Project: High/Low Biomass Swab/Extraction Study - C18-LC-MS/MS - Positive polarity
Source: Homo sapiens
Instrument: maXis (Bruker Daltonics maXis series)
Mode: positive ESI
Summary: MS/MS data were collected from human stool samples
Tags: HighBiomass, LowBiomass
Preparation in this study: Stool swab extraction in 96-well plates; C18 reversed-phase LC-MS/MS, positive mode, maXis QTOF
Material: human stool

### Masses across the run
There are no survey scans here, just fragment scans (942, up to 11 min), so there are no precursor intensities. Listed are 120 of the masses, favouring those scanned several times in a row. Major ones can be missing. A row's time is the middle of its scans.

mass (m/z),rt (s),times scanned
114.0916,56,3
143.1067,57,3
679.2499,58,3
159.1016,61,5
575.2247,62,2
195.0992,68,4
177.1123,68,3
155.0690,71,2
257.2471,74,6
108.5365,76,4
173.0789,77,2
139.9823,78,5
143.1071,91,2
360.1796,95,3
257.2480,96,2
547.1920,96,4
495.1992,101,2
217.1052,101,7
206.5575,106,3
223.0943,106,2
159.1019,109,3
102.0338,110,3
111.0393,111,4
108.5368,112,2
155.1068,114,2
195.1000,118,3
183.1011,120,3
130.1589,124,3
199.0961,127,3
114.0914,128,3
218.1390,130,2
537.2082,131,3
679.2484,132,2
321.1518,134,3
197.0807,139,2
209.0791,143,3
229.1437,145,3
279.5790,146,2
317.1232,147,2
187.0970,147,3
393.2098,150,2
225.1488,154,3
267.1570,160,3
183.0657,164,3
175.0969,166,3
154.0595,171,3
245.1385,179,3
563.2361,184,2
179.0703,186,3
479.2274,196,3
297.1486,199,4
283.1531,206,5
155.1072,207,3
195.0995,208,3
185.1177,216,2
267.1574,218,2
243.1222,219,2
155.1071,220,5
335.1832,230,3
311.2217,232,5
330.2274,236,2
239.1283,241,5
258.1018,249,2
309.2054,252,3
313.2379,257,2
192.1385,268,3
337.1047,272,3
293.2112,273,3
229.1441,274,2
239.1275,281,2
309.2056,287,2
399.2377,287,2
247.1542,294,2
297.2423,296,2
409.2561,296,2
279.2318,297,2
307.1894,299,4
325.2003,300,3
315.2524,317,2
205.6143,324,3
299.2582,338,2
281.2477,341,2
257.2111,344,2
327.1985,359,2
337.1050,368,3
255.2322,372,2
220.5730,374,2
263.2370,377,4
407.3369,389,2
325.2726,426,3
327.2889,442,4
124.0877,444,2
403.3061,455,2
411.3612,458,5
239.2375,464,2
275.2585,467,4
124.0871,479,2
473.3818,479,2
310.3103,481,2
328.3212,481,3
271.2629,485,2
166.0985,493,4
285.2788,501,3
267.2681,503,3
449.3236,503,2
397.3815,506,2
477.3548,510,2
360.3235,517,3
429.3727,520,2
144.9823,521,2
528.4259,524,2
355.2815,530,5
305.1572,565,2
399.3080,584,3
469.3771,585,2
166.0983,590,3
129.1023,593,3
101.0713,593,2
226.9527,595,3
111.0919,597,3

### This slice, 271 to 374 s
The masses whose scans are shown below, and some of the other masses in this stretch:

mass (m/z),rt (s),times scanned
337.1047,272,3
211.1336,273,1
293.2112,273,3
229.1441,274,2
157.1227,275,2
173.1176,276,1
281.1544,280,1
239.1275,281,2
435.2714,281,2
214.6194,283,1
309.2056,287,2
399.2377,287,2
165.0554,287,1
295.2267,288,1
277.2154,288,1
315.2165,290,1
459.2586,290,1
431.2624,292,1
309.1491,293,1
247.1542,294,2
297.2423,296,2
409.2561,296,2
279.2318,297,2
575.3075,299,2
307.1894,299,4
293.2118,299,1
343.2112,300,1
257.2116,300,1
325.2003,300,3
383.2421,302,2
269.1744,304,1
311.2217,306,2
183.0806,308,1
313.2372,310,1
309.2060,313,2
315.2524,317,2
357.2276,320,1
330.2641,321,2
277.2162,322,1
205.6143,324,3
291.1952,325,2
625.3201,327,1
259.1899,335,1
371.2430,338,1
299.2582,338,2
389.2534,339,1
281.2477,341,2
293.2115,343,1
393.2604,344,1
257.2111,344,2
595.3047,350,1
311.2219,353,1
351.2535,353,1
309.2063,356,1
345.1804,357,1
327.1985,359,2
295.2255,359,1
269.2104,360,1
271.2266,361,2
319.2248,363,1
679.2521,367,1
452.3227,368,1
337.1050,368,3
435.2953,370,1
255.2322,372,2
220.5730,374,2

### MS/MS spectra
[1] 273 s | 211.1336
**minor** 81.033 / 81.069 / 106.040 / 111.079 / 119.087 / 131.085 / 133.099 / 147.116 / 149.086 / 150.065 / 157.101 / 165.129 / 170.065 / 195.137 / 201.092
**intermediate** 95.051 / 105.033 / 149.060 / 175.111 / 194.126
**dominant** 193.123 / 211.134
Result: The ion is C12H19O3+.
Peak assignments: 81.033: C5H5O+; 81.069: C6H9+; 95.051: C6H7O+; 105.033: C7H5O+; 111.079: C7H11O+; 119.087: C9H11+; 131.085: C10H11+; 147.116: C11H15+; 149.060: C9H9O2+; 157.101: C12H13+; 175.111: C12H15O+; 193.123: C12H17O2+; 211.134: C12H19O3+ (precursor)

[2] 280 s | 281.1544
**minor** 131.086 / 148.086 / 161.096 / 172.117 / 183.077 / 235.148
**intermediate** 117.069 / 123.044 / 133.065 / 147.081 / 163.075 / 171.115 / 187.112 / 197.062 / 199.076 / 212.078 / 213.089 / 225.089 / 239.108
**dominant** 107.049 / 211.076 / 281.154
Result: The ion is C19H21O2+.
Peak assignments: 107.049: C7H7O+; 117.069: C9H9+; 123.044: C7H7O2+; 131.086: C10H11+; 133.065: C9H9O+; 147.081: C10H11O+; 161.096: C11H13O+; 163.075: C10H11O2+; 187.112: C13H15O+; 197.062: C13H9O2+; 199.076: C13H11O2+; 211.076: C14H11O2+; 235.148: C18H19+; 239.108: C16H15O2+; 281.154: C19H21O2+ (precursor)

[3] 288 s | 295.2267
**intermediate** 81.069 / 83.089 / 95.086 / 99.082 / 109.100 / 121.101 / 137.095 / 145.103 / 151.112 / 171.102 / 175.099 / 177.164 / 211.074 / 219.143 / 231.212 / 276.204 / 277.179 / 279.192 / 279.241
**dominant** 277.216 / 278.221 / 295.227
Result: The ion is C18H31O3+.
Peak assignments: 81.069: C6H9+; 95.086: C7H11+; 109.100: C8H13+; 121.101: C9H13+; 137.095: C9H13O+; 145.103: C11H13+; 151.112: C10H15O+; 171.102: C9H15O3+; 177.164: C13H21+; 231.212: C17H27+; 277.216: C18H29O2+; 295.227: C18H31O3+ (precursor)

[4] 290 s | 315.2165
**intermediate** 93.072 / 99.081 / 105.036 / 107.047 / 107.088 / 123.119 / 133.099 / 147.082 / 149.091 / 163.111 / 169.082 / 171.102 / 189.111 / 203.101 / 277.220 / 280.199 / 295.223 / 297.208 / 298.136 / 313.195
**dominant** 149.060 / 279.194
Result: Tentative composition C17H31O5+.
Peak assignments: 99.081: C6H11O+; 147.082: C10H11O+; 149.060: C9H9O2+; 163.111: C11H15O+; 171.102: C9H15O3+; 189.111: C9H17O4+; 279.194: C17H27O3+; 297.208: C17H29O4+

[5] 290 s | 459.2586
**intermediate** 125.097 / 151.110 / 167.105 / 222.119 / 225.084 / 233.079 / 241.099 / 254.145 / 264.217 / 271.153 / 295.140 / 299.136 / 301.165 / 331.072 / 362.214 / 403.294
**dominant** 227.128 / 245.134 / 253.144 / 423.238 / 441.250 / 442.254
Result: Losses from the precursor: H2O to 441.250, 2 H2O to 423.238.

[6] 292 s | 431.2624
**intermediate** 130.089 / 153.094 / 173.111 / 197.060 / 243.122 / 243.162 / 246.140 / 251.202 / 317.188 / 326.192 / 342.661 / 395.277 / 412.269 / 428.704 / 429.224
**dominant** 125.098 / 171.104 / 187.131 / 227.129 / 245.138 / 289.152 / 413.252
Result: Losses from the precursor: H2O to 413.252. By mass alone: 125.098 C8H13O+.

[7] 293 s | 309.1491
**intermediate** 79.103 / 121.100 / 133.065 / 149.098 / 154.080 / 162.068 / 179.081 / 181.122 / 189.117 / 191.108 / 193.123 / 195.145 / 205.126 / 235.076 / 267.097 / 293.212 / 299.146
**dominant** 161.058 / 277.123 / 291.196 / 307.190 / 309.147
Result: Tentative composition C20H21O3+. A better scan would help confirm this. Much of the strong signal is not assigned to this ion.

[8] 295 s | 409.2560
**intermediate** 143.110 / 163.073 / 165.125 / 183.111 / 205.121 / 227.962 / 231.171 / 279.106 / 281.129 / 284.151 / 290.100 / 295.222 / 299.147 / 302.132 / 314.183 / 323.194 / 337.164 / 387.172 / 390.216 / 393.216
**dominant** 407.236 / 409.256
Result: No annotation.

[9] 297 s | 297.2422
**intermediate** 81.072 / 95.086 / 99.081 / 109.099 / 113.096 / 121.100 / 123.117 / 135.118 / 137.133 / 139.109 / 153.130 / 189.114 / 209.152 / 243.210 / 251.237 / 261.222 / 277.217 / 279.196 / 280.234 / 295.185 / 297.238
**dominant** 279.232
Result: The ion is C18H33O3+.
Peak assignments: 95.086: C7H11+; 99.081: C6H11O+; 113.096: C7H13O+; 121.100: C9H13+; 123.117: C9H15+; 135.118: C10H15+; 137.133: C10H17+; 209.152: C13H21O2+; 243.210: C18H27+; 251.237: C17H31O+; 261.222: C18H29O+; 279.232: C18H31O2+

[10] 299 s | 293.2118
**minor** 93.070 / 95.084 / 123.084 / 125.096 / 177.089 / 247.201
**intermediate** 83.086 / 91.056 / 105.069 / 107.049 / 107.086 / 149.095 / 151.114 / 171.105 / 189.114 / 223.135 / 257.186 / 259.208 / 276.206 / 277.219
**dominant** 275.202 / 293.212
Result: The ion is C18H29O3+. Class: Fatty Acyls.
Peak assignments: 83.086: C6H11+; 93.070: C7H9+; 95.084: C7H11+; 105.069: C8H9+; 107.049: C7H7O+; 107.086: C8H11+; 125.096: C8H13O+; 149.095: C10H13O+; 223.135: C13H19O3+; 275.202: C18H27O2+; 293.212: C18H29O3+ (precursor)

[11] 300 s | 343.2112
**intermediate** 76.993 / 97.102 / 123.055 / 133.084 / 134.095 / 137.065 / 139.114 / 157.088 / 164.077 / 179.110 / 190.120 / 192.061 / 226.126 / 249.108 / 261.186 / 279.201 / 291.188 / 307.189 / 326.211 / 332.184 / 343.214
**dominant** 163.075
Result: Losses from the precursor: 2 H2O to 307.189. By mass alone: 97.102 C7H13+.

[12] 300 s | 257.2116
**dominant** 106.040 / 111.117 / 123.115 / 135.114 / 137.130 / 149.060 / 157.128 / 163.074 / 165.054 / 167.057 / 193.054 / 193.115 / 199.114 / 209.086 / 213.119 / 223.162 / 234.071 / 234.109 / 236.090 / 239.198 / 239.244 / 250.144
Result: Tentative composition C15H29O3+. Much of the strong signal is not assigned to this ion.

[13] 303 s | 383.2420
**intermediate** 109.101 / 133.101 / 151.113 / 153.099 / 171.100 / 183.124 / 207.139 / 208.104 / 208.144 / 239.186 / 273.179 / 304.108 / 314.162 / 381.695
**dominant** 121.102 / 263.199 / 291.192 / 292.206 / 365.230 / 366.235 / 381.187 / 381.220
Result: Losses from the precursor: H2O to 365.230. By mass alone: 151.113 C10H15O+, 121.102 C9H13+.

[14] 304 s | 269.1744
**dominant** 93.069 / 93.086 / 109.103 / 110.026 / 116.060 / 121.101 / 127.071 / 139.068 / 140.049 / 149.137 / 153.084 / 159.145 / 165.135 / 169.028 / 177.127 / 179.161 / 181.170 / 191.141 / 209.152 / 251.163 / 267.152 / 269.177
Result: Tentative composition C15H25O4+. Much of the strong signal is not assigned to this ion.

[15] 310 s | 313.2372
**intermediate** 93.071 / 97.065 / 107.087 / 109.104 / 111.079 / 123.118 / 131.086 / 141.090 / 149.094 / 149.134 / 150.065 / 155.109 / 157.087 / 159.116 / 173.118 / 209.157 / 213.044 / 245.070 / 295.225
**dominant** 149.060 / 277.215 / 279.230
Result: The ion is C18H33O4+.
Peak assignments: 93.071: C7H9+; 97.065: C6H9O+; 107.087: C8H11+; 111.079: C7H11O+; 123.118: C9H15+; 131.086: C10H11+; 141.090: C8H13O2+; 149.060: C9H9O2+; 157.087: C8H13O3+; 159.116: C12H15+; 173.118: C9H17O3+; 277.215: C18H29O2+; 295.225: C18H31O3+

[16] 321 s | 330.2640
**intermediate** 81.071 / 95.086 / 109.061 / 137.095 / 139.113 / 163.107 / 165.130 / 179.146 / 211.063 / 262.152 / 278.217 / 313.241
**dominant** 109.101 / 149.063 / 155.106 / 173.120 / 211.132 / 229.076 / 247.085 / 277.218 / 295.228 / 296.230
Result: The ion is C18H36NO4+.
Peak assignments: 81.071: C6H9+; 95.086: C7H11+; 109.101: C8H13+; 137.095: C9H13O+; 139.113: C9H15O+; 155.106: C9H15O2+; 277.218: C18H29O2+; 295.228: C18H31O3+

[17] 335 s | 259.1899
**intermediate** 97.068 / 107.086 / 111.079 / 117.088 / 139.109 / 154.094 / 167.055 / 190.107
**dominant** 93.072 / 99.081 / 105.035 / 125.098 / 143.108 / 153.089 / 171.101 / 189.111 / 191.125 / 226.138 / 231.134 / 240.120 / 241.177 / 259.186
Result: Candidate ion formulas, none certain: C14H27O4+ 0.83. If right, neutral C14H26O4, [M+H]+. Assuming C14H27O4+: fragments: 189.111 C9H17O4+, 171.101 C9H15O3+, 143.108 C8H15O2+, 125.098 C8H13O+, 111.079 C7H11O+, 107.086 C8H11+, 105.035 C7H5O+, 99.081 C6H11O+.

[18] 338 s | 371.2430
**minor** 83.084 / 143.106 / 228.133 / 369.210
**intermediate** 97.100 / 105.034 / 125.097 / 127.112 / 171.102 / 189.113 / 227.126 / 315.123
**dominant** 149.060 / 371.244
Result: The ion is C20H35O6+. This ion alone may not settle the call.
Peak assignments: 83.084: C6H11+; 97.100: C7H13+; 105.034: C7H5O+; 125.097: C8H13O+; 127.112: C8H15O+; 143.106: C8H15O2+; 149.060: C9H9O2+; 171.102: C9H15O3+; 189.113: C9H17O4+; 371.244: C20H35O6+ (precursor)

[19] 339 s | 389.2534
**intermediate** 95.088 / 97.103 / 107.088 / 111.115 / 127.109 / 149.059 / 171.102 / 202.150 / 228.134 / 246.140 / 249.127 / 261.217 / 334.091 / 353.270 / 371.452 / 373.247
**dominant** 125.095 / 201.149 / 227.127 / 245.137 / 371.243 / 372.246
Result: Tentative composition C20H37O7+.
Peak assignments: 125.095: C8H13O+; 149.059: C9H9O2+; 171.102: C9H15O3+; 201.149: C11H21O3+; 227.127: C12H19O4+; 245.137: C12H21O5+; 371.243: C20H35O6+

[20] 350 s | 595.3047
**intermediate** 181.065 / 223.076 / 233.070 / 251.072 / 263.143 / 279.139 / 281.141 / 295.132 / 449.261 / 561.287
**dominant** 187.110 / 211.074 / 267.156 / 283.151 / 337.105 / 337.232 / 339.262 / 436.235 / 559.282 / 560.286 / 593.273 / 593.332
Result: Losses from the precursor: 2 H2O to 559.282.

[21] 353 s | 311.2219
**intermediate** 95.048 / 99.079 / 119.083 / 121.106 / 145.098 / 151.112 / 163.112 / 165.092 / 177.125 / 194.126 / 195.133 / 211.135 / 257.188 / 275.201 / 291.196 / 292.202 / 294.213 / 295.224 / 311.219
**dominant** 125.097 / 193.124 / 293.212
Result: The ion is C18H31O4+.
Peak assignments: 95.048: C6H7O+; 99.079: C6H11O+; 125.097: C8H13O+; 151.112: C10H15O+; 163.112: C11H15O+; 165.092: C10H13O2+; 193.124: C12H17O2+; 211.135: C12H19O3+; 257.188: C18H25O+; 275.201: C18H27O2+; 293.212: C18H29O3+; 311.219: C18H31O4+ (precursor)

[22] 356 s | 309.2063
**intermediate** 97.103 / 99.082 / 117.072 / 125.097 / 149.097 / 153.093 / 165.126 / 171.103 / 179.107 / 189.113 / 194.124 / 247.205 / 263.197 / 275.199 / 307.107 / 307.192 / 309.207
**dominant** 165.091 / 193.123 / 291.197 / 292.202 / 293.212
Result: The ion is C18H29O4+.
Peak assignments: 99.082: C6H11O+; 117.072: C9H9+; 125.097: C8H13O+; 149.097: C10H13O+; 165.091: C10H13O2+; 165.126: C11H17O+; 171.103: C9H15O3+; 179.107: C11H15O2+; 189.113: C9H17O4+; 193.123: C12H17O2+; 247.205: C17H27O+; 291.197: C18H27O3+; 309.207: C18H29O4+ (precursor)

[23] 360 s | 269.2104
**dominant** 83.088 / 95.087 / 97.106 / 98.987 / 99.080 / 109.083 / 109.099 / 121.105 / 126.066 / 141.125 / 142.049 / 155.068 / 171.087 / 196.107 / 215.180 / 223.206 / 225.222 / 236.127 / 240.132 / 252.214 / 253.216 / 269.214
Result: Tentative composition C16H29O3+. Much of the strong signal is not assigned to this ion.

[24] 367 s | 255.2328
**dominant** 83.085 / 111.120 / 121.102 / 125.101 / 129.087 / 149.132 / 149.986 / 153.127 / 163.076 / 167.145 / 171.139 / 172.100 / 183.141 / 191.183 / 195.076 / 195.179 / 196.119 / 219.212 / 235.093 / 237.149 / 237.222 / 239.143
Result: The ion is C16H31O2+. Much of the strong signal is not assigned to this ion.

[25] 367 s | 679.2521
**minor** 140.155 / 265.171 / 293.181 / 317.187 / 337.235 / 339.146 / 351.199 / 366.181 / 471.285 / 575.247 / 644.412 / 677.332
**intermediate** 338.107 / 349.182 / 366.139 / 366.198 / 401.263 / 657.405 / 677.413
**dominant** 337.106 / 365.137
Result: Candidate ion formulas, none certain: C33H44O13P+ 0.09.

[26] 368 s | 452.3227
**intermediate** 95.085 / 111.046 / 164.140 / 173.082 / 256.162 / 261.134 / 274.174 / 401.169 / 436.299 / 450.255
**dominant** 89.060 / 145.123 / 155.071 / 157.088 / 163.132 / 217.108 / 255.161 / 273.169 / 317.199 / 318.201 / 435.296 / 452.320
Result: The ion is C22H46NO8+.
Peak assignments: 89.060: C4H9O2+; 95.085: C7H11+; 145.123: C8H17O2+; 155.071: C8H11O3+; 163.132: C8H19O3+; 173.082: C8H13O4+; 217.108: C10H17O5+; 435.296: C22H43O8+; 452.320: C22H46NO8+ (precursor)

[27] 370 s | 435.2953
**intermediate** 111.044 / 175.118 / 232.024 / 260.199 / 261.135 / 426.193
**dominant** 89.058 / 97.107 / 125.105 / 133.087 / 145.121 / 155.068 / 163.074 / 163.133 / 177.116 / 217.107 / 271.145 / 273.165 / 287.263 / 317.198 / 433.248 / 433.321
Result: [M+H]+ of C22H42O8; a weak lead is Bis[2-(2-butoxyethoxy)ethyl] hexandioate, CCCCOCCOCCOC(=O)CCCCC(=O)OCCOCCOCCCC or something close to it. Much of the strong signal is not assigned to this ion.

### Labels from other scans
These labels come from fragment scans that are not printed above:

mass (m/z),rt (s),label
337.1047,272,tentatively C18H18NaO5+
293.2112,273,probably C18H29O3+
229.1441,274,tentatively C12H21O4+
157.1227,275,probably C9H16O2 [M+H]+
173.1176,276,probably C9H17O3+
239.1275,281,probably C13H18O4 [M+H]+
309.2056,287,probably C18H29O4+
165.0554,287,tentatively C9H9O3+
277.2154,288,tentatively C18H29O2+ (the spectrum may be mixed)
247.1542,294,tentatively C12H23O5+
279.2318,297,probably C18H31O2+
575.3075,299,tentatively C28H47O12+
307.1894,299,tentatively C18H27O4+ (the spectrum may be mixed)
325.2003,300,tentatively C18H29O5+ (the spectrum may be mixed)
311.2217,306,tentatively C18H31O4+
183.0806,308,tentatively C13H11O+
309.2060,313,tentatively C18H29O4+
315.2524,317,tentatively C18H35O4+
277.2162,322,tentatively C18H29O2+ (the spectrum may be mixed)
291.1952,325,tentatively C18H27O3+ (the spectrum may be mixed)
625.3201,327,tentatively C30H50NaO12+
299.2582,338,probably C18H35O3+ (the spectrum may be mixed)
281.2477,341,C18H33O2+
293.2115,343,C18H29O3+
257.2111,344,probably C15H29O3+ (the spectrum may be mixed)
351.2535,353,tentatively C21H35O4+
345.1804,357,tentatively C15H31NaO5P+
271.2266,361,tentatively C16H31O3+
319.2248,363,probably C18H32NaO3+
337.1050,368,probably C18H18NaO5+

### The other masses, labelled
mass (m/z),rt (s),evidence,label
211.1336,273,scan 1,C12H19O3+
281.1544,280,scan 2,C19H21O2+
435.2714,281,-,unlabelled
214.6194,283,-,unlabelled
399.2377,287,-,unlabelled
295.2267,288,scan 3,C18H31O3+
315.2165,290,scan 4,tentatively C17H31O5+
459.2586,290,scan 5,unlabelled
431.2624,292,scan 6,unlabelled
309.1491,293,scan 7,tentatively C20H21O3+ (the spectrum may be mixed)
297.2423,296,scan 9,C18H33O3+
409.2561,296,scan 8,unlabelled
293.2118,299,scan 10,C18H29O3+
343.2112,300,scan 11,unlabelled
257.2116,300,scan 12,tentatively C15H29O3+ (the spectrum may be mixed)
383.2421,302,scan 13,unlabelled
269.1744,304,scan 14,tentatively C15H25O4+ (the spectrum may be mixed)
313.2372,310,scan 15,C18H33O4+
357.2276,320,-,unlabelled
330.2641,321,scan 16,C18H36NO4+
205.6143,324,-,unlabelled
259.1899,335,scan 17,unlabelled
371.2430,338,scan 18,probably C20H35O6+
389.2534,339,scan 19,tentatively C20H37O7+
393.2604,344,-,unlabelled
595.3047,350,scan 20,unlabelled
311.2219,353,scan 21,C18H31O4+
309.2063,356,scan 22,C18H29O4+
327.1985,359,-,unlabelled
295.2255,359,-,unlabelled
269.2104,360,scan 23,tentatively C16H29O3+ (the spectrum may be mixed)
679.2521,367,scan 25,unlabelled
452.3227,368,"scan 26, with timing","probably [M+NH4]+ of the molecule that gives 435.2953 (tentatively Bis[2-(2-butoxyethoxy)ethyl] hexandioate or an isomer), usually a lab contaminant"
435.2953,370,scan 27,"tentatively Bis[2-(2-butoxyethoxy)ethyl] hexandioate or an isomer, C22H42O8 [M+H]+ (the spectrum may be mixed), usually a lab contaminant"
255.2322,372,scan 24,probably C16H31O2+ (the spectrum may be mixed)
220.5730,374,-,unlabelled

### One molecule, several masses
- At 370 s, 2 masses probably come from one molecule, tentatively Bis[2-(2-butoxyethoxy)ethyl] hexandioate or an isomer (C22H42O8), usually a lab contaminant: 435.2953 [M+H]+ and 452.3227 [M+NH4]+.